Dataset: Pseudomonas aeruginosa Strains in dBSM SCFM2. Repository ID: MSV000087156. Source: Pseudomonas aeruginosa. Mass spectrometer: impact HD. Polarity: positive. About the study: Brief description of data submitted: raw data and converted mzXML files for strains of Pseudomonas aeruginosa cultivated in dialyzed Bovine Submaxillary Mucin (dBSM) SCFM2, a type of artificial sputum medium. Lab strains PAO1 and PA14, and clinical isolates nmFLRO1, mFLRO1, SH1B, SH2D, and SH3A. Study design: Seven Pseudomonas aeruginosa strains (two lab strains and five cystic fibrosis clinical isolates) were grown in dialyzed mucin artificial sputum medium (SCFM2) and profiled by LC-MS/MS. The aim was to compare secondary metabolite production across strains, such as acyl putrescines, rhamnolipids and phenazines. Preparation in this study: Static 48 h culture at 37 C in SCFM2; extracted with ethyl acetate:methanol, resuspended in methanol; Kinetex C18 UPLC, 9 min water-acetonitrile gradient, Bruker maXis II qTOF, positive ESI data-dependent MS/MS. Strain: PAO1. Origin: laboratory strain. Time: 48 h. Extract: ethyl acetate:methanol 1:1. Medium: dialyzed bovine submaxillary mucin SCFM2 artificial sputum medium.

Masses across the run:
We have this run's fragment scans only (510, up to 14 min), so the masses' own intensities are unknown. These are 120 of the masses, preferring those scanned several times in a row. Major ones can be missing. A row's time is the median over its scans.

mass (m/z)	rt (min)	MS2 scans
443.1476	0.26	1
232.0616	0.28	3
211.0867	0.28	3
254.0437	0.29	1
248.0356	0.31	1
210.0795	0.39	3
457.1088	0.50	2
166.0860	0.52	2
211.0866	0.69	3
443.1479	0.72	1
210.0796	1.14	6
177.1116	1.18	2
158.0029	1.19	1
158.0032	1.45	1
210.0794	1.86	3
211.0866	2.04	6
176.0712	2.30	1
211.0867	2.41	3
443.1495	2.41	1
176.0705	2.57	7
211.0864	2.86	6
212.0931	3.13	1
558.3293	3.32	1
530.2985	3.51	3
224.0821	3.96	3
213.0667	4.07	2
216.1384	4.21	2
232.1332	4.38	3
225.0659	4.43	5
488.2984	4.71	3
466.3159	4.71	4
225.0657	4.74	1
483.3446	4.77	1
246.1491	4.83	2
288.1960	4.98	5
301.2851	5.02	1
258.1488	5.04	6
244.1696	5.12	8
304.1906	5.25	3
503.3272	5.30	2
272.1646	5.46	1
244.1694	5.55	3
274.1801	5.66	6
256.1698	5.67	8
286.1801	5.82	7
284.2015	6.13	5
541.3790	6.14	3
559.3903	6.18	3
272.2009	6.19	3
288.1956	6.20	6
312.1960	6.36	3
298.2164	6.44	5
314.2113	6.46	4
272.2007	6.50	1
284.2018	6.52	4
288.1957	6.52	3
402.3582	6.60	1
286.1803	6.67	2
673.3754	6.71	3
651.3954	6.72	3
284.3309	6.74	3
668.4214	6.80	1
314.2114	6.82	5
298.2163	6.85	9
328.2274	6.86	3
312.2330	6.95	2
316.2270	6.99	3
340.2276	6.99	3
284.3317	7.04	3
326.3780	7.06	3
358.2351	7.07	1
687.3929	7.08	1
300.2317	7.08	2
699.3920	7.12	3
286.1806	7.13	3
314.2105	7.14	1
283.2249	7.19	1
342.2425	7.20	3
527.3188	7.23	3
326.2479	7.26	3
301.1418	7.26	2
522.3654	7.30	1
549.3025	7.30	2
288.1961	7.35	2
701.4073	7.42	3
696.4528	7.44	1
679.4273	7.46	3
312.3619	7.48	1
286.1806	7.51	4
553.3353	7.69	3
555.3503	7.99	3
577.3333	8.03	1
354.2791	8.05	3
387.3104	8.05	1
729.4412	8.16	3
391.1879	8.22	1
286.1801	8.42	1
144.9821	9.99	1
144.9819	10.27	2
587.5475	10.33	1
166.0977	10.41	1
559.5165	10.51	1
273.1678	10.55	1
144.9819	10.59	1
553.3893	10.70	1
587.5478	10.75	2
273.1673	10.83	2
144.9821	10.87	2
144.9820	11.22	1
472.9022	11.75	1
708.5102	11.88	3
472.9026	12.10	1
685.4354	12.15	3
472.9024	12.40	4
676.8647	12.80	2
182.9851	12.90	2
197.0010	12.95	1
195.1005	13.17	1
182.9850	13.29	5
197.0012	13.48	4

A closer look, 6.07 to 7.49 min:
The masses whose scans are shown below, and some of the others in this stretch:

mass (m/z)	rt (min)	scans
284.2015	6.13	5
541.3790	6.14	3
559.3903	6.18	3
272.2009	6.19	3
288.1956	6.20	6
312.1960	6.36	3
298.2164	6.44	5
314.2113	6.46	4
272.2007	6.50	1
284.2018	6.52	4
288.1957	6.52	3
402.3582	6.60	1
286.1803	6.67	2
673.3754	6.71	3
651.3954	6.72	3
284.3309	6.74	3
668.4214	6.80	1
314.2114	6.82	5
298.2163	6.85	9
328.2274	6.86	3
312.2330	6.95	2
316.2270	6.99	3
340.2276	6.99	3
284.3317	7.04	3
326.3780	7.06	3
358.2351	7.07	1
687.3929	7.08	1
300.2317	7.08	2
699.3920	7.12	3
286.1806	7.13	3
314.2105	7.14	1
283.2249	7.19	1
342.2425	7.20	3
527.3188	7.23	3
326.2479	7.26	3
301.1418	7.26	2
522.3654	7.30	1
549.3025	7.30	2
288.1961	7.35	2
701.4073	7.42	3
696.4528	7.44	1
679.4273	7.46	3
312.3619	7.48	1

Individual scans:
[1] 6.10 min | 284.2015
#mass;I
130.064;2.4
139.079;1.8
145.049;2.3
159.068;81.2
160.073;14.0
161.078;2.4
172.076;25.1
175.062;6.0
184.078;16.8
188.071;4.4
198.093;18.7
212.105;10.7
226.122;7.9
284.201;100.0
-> Ion C19H26NO+, likely [M+H]+ of C19H25NO; structure open. (p = 0.83). Class: Quinolines and derivatives. A better scan would help confirm this.
Assigned peaks: 284.201 precursor | 226.122 C15H16NO+ (C4H10 lost) | 172.076 C11H10NO+ | 159.068 C10H9NO+•

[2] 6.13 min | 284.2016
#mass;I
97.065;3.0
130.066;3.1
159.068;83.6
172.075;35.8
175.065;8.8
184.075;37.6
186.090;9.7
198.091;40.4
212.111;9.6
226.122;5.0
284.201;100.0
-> Candidate ion formulas, none certain: C19H26NO+, score 0.68. The first would be C19H25NO as [M+H]+. If C19H26NO+: fragments: 226.122 C15H16NO+, 198.091 C13H12NO+, 186.090 C12H12NO+, 184.075 C12H10NO+, 172.075 C11H10NO+.

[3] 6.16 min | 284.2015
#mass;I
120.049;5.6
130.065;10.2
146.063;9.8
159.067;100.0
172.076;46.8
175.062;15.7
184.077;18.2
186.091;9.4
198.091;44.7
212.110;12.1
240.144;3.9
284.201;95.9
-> Ion C19H26NO+, likely [M+H]+ of C19H25NO; structure open. (p = 0.85). Class: Quinolines and derivatives.
Structure candidates for C19H25NO [M+H]+, most likely first: 0.15 CCCCCCCCC=Cc1cc(=O)c2ccccc2[nH]1 (in silico) | 0.03 3-methyl-2-[(E)-non-1-enyl]-1H-quinolin-4-one, CCCCCCCC=Cc1[nH]c2ccccc2c(=O)c1C | 0.82 other
Assigned peaks: 284.201 precursor | 198.091 C13H12NO+ (C6H14 lost) | 186.091 C12H12NO+ (C7H14 lost) | 172.076 C11H10NO+ | 159.067 C10H9NO+• | 130.065 C9H8N+

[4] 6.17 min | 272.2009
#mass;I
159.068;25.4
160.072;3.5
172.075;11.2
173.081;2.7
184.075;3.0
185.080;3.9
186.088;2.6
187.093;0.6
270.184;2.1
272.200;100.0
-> Tentatively 2-Nonylquinolin-4(1h)-One, CCCCCCCCCc1cc(=O)c2ccccc2[nH]1 (C18H25NO, [M+H]+). (p = 0.65). Class: Quinolines and derivatives.
Structure candidates for C18H25NO [M+H]+, most likely first: 0.65 2-Nonylquinolin-4(1h)-One, CCCCCCCCCc1cc(=O)c2ccccc2[nH]1 | 0.04 3-methyl-2-octyl-1H-quinolin-4-one, CCCCCCCCc1[nH]c2ccccc2c(=O)c1C | 0.31 other
Assigned peaks: 272.200 precursor | 172.075 C11H10NO+ | 159.068 C10H9NO+•

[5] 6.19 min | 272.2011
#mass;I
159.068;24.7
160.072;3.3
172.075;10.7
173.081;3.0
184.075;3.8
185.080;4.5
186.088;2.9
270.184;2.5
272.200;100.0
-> Tentatively 2-Nonylquinolin-4(1h)-One, CCCCCCCCCc1cc(=O)c2ccccc2[nH]1 (C18H25NO, [M+H]+). (p = 0.65).
Structure candidates for C18H25NO [M+H]+, most likely first: 0.65 2-Nonylquinolin-4(1h)-One, CCCCCCCCCc1cc(=O)c2ccccc2[nH]1 | 0.04 3-methyl-2-octyl-1H-quinolin-4-one, CCCCCCCCc1[nH]c2ccccc2c(=O)c1C | 0.31 other
Assigned peaks: 272.200 precursor | 172.075 C11H10NO+ | 159.068 C10H9NO+•

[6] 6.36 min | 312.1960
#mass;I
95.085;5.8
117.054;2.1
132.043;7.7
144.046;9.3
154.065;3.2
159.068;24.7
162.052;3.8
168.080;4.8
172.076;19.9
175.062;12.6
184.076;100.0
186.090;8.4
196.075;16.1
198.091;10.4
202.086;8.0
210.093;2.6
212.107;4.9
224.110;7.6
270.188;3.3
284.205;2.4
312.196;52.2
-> Candidate ion formulas, none certain: C20H26NO2+, score 0.79. The first would be C20H25NO2 as [M+H]+. If C20H26NO2+: peaks explained: 212.107 C14H14NO+, 202.086 C12H12NO2+, 198.091 C13H12NO+, 196.075 C13H10NO+, 184.076 C12H10NO+, 172.076 C11H10NO+, 168.080 C12H10N+, 132.043 C8H6NO+, 95.085 C7H11+.

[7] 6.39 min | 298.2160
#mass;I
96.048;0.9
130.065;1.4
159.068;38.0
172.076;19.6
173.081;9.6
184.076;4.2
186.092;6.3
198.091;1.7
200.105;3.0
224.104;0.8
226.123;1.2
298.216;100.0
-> Tentatively CCCCCCCCC=CCc1cc(=O)c2ccccc2[nH]1 or a related isomer (C20H27NO, [M+H]+). (p = 0.52). Class: Quinolines and derivatives.
Assigned peaks: 298.216 precursor | 198.091 C13H12NO+ | 186.092 C12H12NO+ | 184.076 C12H10NO+ | 172.076 C11H10NO+ | 159.068 C10H9NO+•

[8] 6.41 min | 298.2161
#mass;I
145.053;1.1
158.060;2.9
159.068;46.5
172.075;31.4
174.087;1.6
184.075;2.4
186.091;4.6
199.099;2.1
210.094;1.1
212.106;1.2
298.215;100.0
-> Tentatively CCCCCCCCC=CCc1cc(=O)c2ccccc2[nH]1 or a related isomer (C20H27NO, [M+H]+). (p = 0.52).
Assigned peaks: 298.215 precursor | 186.091 C12H12NO+ | 184.075 C12H10NO+ | 172.075 C11H10NO+ | 159.068 C10H9NO+• | 158.060 C10H8NO+

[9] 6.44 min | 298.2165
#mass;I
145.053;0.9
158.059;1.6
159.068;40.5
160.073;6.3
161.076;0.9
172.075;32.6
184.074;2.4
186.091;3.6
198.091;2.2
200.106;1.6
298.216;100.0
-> Tentatively CCCCCCCCC=CCc1cc(=O)c2ccccc2[nH]1 or a related isomer (C20H27NO, [M+H]+). (p = 0.52). Class: Quinolines and derivatives.
Assigned peaks: 298.216 precursor | 198.091 C13H12NO+ | 186.091 C12H12NO+ | 172.075 C11H10NO+ | 159.068 C10H9NO+• | 158.059 C10H8NO+

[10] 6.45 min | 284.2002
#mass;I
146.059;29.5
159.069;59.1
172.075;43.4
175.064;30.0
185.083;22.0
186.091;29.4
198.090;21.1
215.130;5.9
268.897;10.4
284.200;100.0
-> Ion C19H26NO+, likely [M+H]+ of C19H25NO; structure open. (p = 0.84). Class: Quinolines and derivatives. A better scan would help confirm this.
Structure candidates for C19H25NO [M+H]+, most likely first: 0.09 CCCCCCCCC=Cc1cc(=O)c2ccccc2[nH]1 (in silico) | 0.04 3-methyl-1-[(E)-non-1-enyl]quinolin-4-one, CCCCCCCC=Cn1cc(C)c(=O)c2ccccc21 | 0.87 other
Assigned peaks: 284.200 precursor | 186.091 C12H12NO+ (C7H14 lost) | 185.083 C12H11NO+• | 172.075 C11H10NO+ | 146.059 C9H8NO+

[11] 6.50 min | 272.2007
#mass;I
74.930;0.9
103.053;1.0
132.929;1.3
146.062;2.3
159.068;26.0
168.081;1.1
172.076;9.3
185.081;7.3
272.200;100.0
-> Tentatively 2-Nonylquinolin-4(1h)-One, CCCCCCCCCc1cc(=O)c2ccccc2[nH]1 (C18H25NO, [M+H]+). (p = 0.60). Class: Quinolines and derivatives.
Structure candidates for C18H25NO [M+H]+, most likely first: 0.60 2-Nonylquinolin-4(1h)-One, CCCCCCCCCc1cc(=O)c2ccccc2[nH]1 | 0.04 3-methyl-2-octyl-1H-quinolin-4-one, CCCCCCCCc1[nH]c2ccccc2c(=O)c1C | 0.36 other
Assigned peaks: 272.200 precursor | 172.076 C11H10NO+ | 159.068 C10H9NO+•

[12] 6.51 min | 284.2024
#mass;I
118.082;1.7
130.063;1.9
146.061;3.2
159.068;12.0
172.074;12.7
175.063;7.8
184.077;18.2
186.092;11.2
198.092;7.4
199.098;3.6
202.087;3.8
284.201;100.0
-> Likely calcium adduct ion: CaC13H30N3O+. A better scan would help confirm this. (p = 0.73)

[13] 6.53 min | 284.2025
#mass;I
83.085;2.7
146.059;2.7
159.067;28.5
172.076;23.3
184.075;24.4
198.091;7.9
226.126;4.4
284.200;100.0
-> Likely calcium adduct ion: CaC13H30N3O+. A better scan would help confirm this. (p = 0.73)

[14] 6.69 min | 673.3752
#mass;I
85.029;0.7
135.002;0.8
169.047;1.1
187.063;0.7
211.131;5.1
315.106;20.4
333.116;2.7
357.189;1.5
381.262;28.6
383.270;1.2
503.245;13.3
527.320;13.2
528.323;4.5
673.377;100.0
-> Tentatively Rha-Rha-C10-C10, CCCCCCCC(CC(=O)O)OC(=O)CC(CCCCCCC)OC1OC(C)C(O)C(O)C1OC1OC(C)C(O)C(O)C1O or a related isomer (C32H58O13, [M+Na]+). (p = 0.66). Class: Fatty Acyls.
Assigned peaks: 673.377 precursor | 503.245 C22H40NaO11+ | 357.189 C18H29O7+ | 315.106 C14H19O8+ | 211.131 C10H20NaO3+

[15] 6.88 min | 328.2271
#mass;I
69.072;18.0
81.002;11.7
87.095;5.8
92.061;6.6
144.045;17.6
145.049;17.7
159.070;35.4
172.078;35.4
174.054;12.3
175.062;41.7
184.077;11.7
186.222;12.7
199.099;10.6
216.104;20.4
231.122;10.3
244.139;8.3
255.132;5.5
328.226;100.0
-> Ion C21H30NO2+, likely [M+H]+ of C21H29NO2; structure open.

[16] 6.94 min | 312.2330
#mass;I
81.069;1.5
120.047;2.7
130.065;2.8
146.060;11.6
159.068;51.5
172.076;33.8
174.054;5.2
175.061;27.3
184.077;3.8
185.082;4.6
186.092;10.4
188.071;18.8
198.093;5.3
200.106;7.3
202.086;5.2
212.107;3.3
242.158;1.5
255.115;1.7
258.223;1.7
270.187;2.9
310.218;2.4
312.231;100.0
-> Tentative composition C21H30NO+. (p = 0.53).
Structure candidates for C21H29NO [M+H]+, most likely first: 0.15 2-(3'-(2'-hexylcyclopropyl)propyl)-4-hydroxyquinoline, CCCCCCC1CC1CCCc1cc(=O)c2ccccc2[nH]1 | 0.06 CCCCCCC=CCCCCc1cc(=O)c2ccccc2[nH]1 (in silico) | 0.79 other
Assigned peaks: 312.231 precursor | 212.107 C14H14NO+ | 200.106 C13H14NO+ | 186.092 C12H12NO+ | 172.076 C11H10NO+ | 159.068 C10H9NO+• | 146.060 C9H8NO+ | 130.065 C9H8N+

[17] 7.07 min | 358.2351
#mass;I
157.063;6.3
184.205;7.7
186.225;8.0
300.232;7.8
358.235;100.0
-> Ion C20H33NNaO3+, likely [M+Na]+ of C20H33NO3; structure open. (p = 0.77).
Structure candidates for C20H33NO3 [M+Na]+, most likely first: 0.27 Oxeladin, CCN(CC)CCOCCOC(=O)C(CC)(CC)c1ccccc1 | 0.73 other
Assigned peaks: 358.235 precursor | 300.232 C20H30NO+ | 184.205 C12H26N+ | 157.063 C9H10NaO+

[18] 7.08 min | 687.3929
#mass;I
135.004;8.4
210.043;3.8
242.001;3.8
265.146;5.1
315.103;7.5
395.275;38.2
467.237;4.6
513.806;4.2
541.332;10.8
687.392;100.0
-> Tentative composition C33H60NaO13+. (p = 0.72).
Assigned peaks: 687.392 precursor | 541.332 C27H50NaO9+ | 395.275 C21H40NaO5+ | 135.004 C5H4NaO3+

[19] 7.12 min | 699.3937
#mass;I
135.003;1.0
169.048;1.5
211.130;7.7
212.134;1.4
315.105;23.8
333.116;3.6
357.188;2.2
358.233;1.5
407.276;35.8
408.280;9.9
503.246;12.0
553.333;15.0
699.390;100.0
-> Ion C34H60NaO13+, likely [M+Na]+ of C34H60O13; structure open. (p = 0.97). Class: Fatty Acyls.
Structure candidates for C34H60O13 [M+Na]+, most likely first: 0.12 CCCCCCCC=CC(CC(=O)O)OC(=O)CC(CCCCCCC)OC1OC(C)C(O)C(O)C1OC1OC(C)C(O)C(O)C1O (in silico) | 0.88 other
Assigned peaks: 699.390 precursor | 553.333 C28H50NaO9+ | 407.276 C22H40NaO5+ | 357.188 C16H30NaO7+ | 333.116 C12H22NaO9+ | 315.105 C12H20NaO8+ | 211.130 C10H20NaO3+ | 169.048 C6H10NaO4+

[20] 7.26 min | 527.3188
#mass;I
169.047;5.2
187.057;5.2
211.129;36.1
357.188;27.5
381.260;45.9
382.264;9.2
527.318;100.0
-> Likely Rha-C10-C10, CCCCCCCC(CC(=O)O)OC(=O)CC(CCCCCCC)OC1OC(C)C(O)C(O)C1O or a close isomer (C26H48O9, [M+Na]+). (p = 0.81). Class: Fatty Acyls.
Assigned peaks: 527.318 precursor | 381.260 C20H38NaO5+ | 357.188 C16H30NaO7+ | 211.129 C10H20NaO3+ | 187.057 C6H12NaO5+ | 169.047 C6H10NaO4+

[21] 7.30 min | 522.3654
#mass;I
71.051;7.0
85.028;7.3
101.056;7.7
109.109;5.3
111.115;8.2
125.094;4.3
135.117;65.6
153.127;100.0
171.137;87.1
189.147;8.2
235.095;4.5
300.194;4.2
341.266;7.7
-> Comes out with scan 20, and the two masses fit one molecule, C26H48O9, as [M+Na]+ there and [M+NH4]+ here. Tentatively Rha-C10-C10, CCCCCCCC(CC(=O)O)OC(=O)CC(CCCCCCC)OC1OC(C)C(O)C(O)C1O or a related isomer (C26H48O9, [M+NH4]+). This ion alone may not settle the call. (p = 0.55).
Assigned peaks: 235.095 C13H15O4+ | 171.137 C10H19O2+ | 153.127 C10H17O+ | 135.117 C10H15+ | 85.028 C4H5O2+

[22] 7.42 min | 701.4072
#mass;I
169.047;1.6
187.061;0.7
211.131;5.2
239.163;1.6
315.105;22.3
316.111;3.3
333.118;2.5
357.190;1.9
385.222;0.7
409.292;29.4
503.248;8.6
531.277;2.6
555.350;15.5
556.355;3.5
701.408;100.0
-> Tentatively CCCCCCCCCC(CC(=O)O)OC(=O)CC(CCCCCCC)OC1OC(C)C(O)C(O)C1OC1OC(C)C(O)C(O)C1O or a related isomer (C34H62O13, [M+Na]+). (p = 0.52). Class: Fatty Acyls.
Structure candidates for C34H62O13 [M+Na]+, most likely first: 0.38 CCCCCCCCCC(CC(=O)O)OC(=O)CC(CCCCCCC)OC1OC(C)C(O)C(O)C1OC1OC(C)C(O)C(O)C1O | 0.62 other
Assigned peaks: 701.408 precursor | 555.350 C28H52NaO9+ | 531.277 C24H44NaO11+ | 503.248 C24H39O11+ | 409.292 C22H42NaO5+ | 357.190 C18H29O7+ | 333.118 C14H21O9+ | 315.105 C12H20NaO8+ | 239.163 C14H23O3+ | 169.047 C6H10NaO4+

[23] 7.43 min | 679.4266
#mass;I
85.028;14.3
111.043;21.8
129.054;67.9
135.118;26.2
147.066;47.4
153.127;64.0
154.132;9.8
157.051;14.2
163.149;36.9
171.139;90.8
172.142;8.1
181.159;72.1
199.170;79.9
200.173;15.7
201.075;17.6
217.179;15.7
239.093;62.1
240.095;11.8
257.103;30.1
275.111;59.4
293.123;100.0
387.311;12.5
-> Appears at about the same time as scan 22, and together they fit one molecule, C34H62O13, as [M+Na]+ there and [M+H]+ here. Without that clue: Tentatively CCCCCCCCCC(CC(=O)OC(CCCCCCC)CC(=O)O)OC1OC(C)C(O)C(O)C1OC1OC(C)C(O)C(O)C1O or a related isomer (C34H62O13, [M+H]+). (p = 0.52). Class: Fatty Acyls.
Structure candidates for C34H62O13 [M+H]+, most likely first: 0.18 CCCCCCCCCC(CC(=O)OC(CCCCCCC)CC(=O)O)OC1OC(C)C(O)C(O)C1OC1OC(C)C(O)C(O)C1O | 0.14 CCCCCCCCCC(CC(=O)O)OC(=O)CC(CCCCCCC)OC1OC(C)C(O)C(O)C1OC1OC(C)C(O)C(O)C1O | 0.68 other
Assigned peaks: 387.311 C22H43O5+ | 293.123 C12H21O8+ | 275.111 C12H19O7+ | 217.179 C12H25O3+ | 201.075 C9H13O5+ | 199.170 C12H23O2+ | 181.159 C12H21O+ | 171.139 C10H19O2+ | 153.127 C10H17O+ | 147.066 C6H11O4+ | 135.118 C10H15+ | 129.054 C6H9O3+ | 85.028 C4H5O2+

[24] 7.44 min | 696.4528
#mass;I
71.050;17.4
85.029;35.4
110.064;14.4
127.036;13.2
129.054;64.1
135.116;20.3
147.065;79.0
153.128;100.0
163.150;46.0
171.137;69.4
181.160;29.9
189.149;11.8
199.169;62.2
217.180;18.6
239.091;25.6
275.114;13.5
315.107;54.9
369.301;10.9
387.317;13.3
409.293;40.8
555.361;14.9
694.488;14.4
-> Appears at about the same time as scan 22, and the two masses fit one molecule, C34H62O13, as [M+Na]+ there and [M+NH4]+ here. Without that clue: Tentatively CCCCCCCCCC(CC(=O)OC(CCCCCCC)CC(=O)O)OC1OC(C)C(O)C(O)C1OC1OC(C)C(O)C(O)C1O or a related isomer (C34H62O13, [M+NH4]+). (p = 0.52). Class: Fatty Acyls.
Structure candidates for C34H62O13 [M+NH4]+, most likely first: 0.06 CCCCCCCCCC(CC(=O)O)OC(=O)CC(CCCCCCC)OC1OC(C)C(O)C(O)C1OC1OC(C)C(O)C(O)C1O | 0.06 CCCCCCCCCC(CC(=O)OC(CCCCCCC)CC(=O)O)OC1OC(C)C(O)C(O)C1OC1OC(C)C(O)C(O)C1O | 0.88 other
Assigned peaks: 369.301 C22H41O4+ | 315.107 C14H19O8+ | 275.114 C15H17NO4+• | 239.091 C12H15O5+ | 217.180 C12H25O3+ | 199.169 C12H23O2+ | 189.149 C10H21O3+ | 171.137 C10H19O2+ | 153.128 C10H17O+ | 147.065 C6H11O4+ | 135.116 C10H15+ | 129.054 C6H9O3+ | 85.029 C4H5O2+

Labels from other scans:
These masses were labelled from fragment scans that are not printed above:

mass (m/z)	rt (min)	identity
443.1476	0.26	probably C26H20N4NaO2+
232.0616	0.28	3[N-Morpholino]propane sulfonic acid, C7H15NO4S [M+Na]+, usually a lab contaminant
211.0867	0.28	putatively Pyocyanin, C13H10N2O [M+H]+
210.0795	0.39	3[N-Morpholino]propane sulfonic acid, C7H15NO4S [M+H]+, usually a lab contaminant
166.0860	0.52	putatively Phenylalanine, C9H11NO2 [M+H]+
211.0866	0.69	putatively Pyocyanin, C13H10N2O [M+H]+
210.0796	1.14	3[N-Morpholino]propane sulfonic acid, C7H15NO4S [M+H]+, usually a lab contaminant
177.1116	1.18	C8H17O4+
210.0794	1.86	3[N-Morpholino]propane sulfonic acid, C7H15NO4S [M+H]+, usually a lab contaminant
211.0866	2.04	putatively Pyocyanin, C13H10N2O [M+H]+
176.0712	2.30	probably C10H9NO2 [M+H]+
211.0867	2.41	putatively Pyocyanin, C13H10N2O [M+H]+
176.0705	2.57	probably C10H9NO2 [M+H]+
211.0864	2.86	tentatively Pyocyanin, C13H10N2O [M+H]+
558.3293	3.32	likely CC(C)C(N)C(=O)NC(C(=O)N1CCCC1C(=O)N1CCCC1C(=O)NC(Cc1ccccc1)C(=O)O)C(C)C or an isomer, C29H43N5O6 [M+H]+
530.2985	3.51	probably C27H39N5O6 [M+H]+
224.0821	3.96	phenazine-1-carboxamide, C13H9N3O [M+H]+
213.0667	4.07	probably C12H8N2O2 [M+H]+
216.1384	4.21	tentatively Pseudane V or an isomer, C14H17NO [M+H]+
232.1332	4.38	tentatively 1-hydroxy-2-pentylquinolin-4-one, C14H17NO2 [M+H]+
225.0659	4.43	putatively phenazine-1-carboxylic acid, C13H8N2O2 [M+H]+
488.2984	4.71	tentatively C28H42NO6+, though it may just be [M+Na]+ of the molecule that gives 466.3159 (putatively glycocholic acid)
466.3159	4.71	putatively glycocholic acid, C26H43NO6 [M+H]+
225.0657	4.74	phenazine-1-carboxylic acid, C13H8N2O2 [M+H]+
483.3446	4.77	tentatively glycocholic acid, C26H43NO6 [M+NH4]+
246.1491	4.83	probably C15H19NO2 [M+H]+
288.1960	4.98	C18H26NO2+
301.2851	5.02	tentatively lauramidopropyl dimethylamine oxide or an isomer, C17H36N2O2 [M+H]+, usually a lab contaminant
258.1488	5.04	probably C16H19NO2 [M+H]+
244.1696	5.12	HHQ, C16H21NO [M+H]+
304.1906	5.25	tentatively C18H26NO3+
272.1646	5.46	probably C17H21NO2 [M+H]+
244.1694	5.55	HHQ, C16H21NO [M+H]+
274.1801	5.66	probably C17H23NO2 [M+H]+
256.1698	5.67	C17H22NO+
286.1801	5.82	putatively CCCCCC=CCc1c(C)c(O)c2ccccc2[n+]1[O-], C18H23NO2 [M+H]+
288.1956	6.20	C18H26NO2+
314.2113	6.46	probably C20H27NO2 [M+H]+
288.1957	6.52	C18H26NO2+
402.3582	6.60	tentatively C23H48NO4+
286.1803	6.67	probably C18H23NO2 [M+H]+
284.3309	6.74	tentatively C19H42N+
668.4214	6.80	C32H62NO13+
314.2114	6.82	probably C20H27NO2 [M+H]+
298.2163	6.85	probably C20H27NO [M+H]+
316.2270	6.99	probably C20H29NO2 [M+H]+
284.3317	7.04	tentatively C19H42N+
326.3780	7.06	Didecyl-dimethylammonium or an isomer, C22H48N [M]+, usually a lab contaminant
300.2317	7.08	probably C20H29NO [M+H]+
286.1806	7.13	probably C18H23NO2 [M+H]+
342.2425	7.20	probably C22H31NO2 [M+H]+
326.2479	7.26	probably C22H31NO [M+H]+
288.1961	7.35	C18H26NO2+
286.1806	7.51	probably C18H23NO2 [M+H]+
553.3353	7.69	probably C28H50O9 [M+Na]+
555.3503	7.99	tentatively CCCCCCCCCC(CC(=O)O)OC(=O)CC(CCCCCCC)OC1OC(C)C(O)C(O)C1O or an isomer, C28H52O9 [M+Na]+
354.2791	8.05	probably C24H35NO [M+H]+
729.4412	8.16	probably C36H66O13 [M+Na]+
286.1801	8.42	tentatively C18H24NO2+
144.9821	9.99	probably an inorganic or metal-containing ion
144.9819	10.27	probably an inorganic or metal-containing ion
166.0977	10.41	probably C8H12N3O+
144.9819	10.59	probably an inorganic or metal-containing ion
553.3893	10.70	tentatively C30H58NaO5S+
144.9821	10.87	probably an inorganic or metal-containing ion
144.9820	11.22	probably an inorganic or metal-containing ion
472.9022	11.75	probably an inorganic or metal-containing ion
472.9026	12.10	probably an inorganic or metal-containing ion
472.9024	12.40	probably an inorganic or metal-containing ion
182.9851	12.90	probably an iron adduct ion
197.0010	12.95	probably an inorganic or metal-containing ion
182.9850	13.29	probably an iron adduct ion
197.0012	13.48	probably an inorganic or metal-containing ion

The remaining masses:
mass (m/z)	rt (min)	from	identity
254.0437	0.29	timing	probably [M+2Na-H]+ of the molecule that gives 232.0616 (3[N-Morpholino]propane sulfonic acid), usually a lab contaminant
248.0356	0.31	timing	probably [M+K]+ of the molecule that gives 210.0795 (3[N-Morpholino]propane sulfonic acid), usually a lab contaminant
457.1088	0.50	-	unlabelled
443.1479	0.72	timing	probably [2M+Na]+ of the molecule that gives 211.0866 (putatively Pyocyanin)
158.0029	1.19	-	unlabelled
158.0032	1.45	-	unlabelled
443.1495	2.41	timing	probably [2M+Na]+ of the molecule that gives 211.0867 (putatively Pyocyanin)
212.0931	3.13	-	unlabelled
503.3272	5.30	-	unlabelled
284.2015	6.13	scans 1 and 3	probably C19H25NO [M+H]+
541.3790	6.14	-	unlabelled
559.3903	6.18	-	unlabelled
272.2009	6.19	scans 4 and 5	tentatively 2-Nonylquinolin-4(1h)-One, C18H25NO [M+H]+
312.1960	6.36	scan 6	unlabelled
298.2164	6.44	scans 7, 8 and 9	tentatively CCCCCCCCC=CCc1cc(=O)c2ccccc2[nH]1 or an isomer, C20H27NO [M+H]+
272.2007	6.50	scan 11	tentatively 2-Nonylquinolin-4(1h)-One, C18H25NO [M+H]+
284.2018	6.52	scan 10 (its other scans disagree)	probably C19H25NO [M+H]+
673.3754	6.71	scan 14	tentatively Rha-Rha-C10-C10 or an isomer, C32H58O13 [M+Na]+
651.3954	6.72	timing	probably [M+H]+ of the molecule that gives 673.3754 (tentatively Rha-Rha-C10-C10 or an isomer)
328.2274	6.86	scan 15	probably C21H29NO2 [M+H]+
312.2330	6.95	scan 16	tentatively C21H30NO+
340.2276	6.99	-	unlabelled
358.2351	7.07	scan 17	probably C20H33NO3 [M+Na]+
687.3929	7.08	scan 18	tentatively C33H60NaO13+
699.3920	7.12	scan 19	probably C34H60O13 [M+Na]+
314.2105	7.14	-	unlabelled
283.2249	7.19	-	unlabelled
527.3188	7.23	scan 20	likely Rha-C10-C10 or an isomer, C26H48O9 [M+Na]+
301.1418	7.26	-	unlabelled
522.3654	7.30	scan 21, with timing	probably [M+NH4]+ of the molecule that gives 527.3188 (likely Rha-C10-C10 or an isomer)
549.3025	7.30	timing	probably [M+2Na-H]+ of the molecule that gives 527.3188 (likely Rha-C10-C10 or an isomer)
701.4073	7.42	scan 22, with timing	tentatively CCCCCCCCCC(CC(=O)O)OC(=O)CC(CCCCCCC)OC1OC(C)C(O)C(O)C1OC1OC(C)C(O)C(O)C1O or an isomer, C34H62O13 [M+Na]+, though it may just be [M+Na]+ of the molecule that gives 679.4273 (C34H62O13)
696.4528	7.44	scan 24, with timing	probably [M+NH4]+ of the molecule that gives 679.4273 (C34H62O13)
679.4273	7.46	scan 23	tentatively CCCCCCCCCC(CC(=O)OC(CCCCCCC)CC(=O)O)OC1OC(C)C(O)C(O)C1OC1OC(C)C(O)C(O)C1O or an isomer, C34H62O13 [M+H]+
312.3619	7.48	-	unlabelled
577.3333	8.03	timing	probably [M+2Na-H]+ of the molecule that gives 555.3503 (C28H52O9)
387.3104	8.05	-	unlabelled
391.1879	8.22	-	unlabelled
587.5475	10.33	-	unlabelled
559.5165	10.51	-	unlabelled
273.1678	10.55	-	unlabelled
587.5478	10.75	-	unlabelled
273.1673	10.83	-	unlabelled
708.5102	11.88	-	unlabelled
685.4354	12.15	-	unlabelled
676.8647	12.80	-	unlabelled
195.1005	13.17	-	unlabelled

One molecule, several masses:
- At 0.28 min, 2 masses probably come from one molecule, 3[N-Morpholino]propane sulfonic acid (C7H15NO4S), usually a lab contaminant: 232.0616 [M+Na]+ and 254.0437 [M+2Na-H]+.
- At 0.39 min, 2 masses probably come from one molecule, 3[N-Morpholino]propane sulfonic acid (C7H15NO4S), usually a lab contaminant: 210.0795 [M+H]+ and 248.0356 [M+K]+.
- At 0.69 min, 2 masses probably come from one molecule, putatively Pyocyanin (C13H10N2O): 211.0866 [M+H]+ and 443.1479 [2M+Na]+.
- At 2.41 min, 2 masses probably come from one molecule, putatively Pyocyanin (C13H10N2O): 211.0867 [M+H]+ and 443.1495 [2M+Na]+.
- At 6.71 min, 2 masses probably come from one molecule, tentatively Rha-Rha-C10-C10 or an isomer (C32H58O13): 673.3754 [M+Na]+ and 651.3954 [M+H]+.
- At 7.23 min, 3 masses probably come from one molecule, likely Rha-C10-C10 or an isomer (C26H48O9): 527.3188 [M+Na]+, 522.3654 [M+NH4]+ and 549.3025 [M+2Na-H]+.
- At 7.46 min, 2 masses probably come from one molecule, tentatively CCCCCCCCCC(CC(=O)OC(CCCCCCC)CC(=O)O)OC1OC(C)C(O)C(O)C1OC1OC(C)C(O)C(O)C1O or an isomer (C34H62O13): 679.4273 [M+H]+ and 696.4528 [M+NH4]+.
- At 7.99 min, 2 masses probably come from one molecule, tentatively CCCCCCCCCC(CC(=O)O)OC(=O)CC(CCCCCCC)OC1OC(C)C(O)C(O)C1O or an isomer (C28H52O9): 555.3503 [M+Na]+ and 577.3333 [M+2Na-H]+.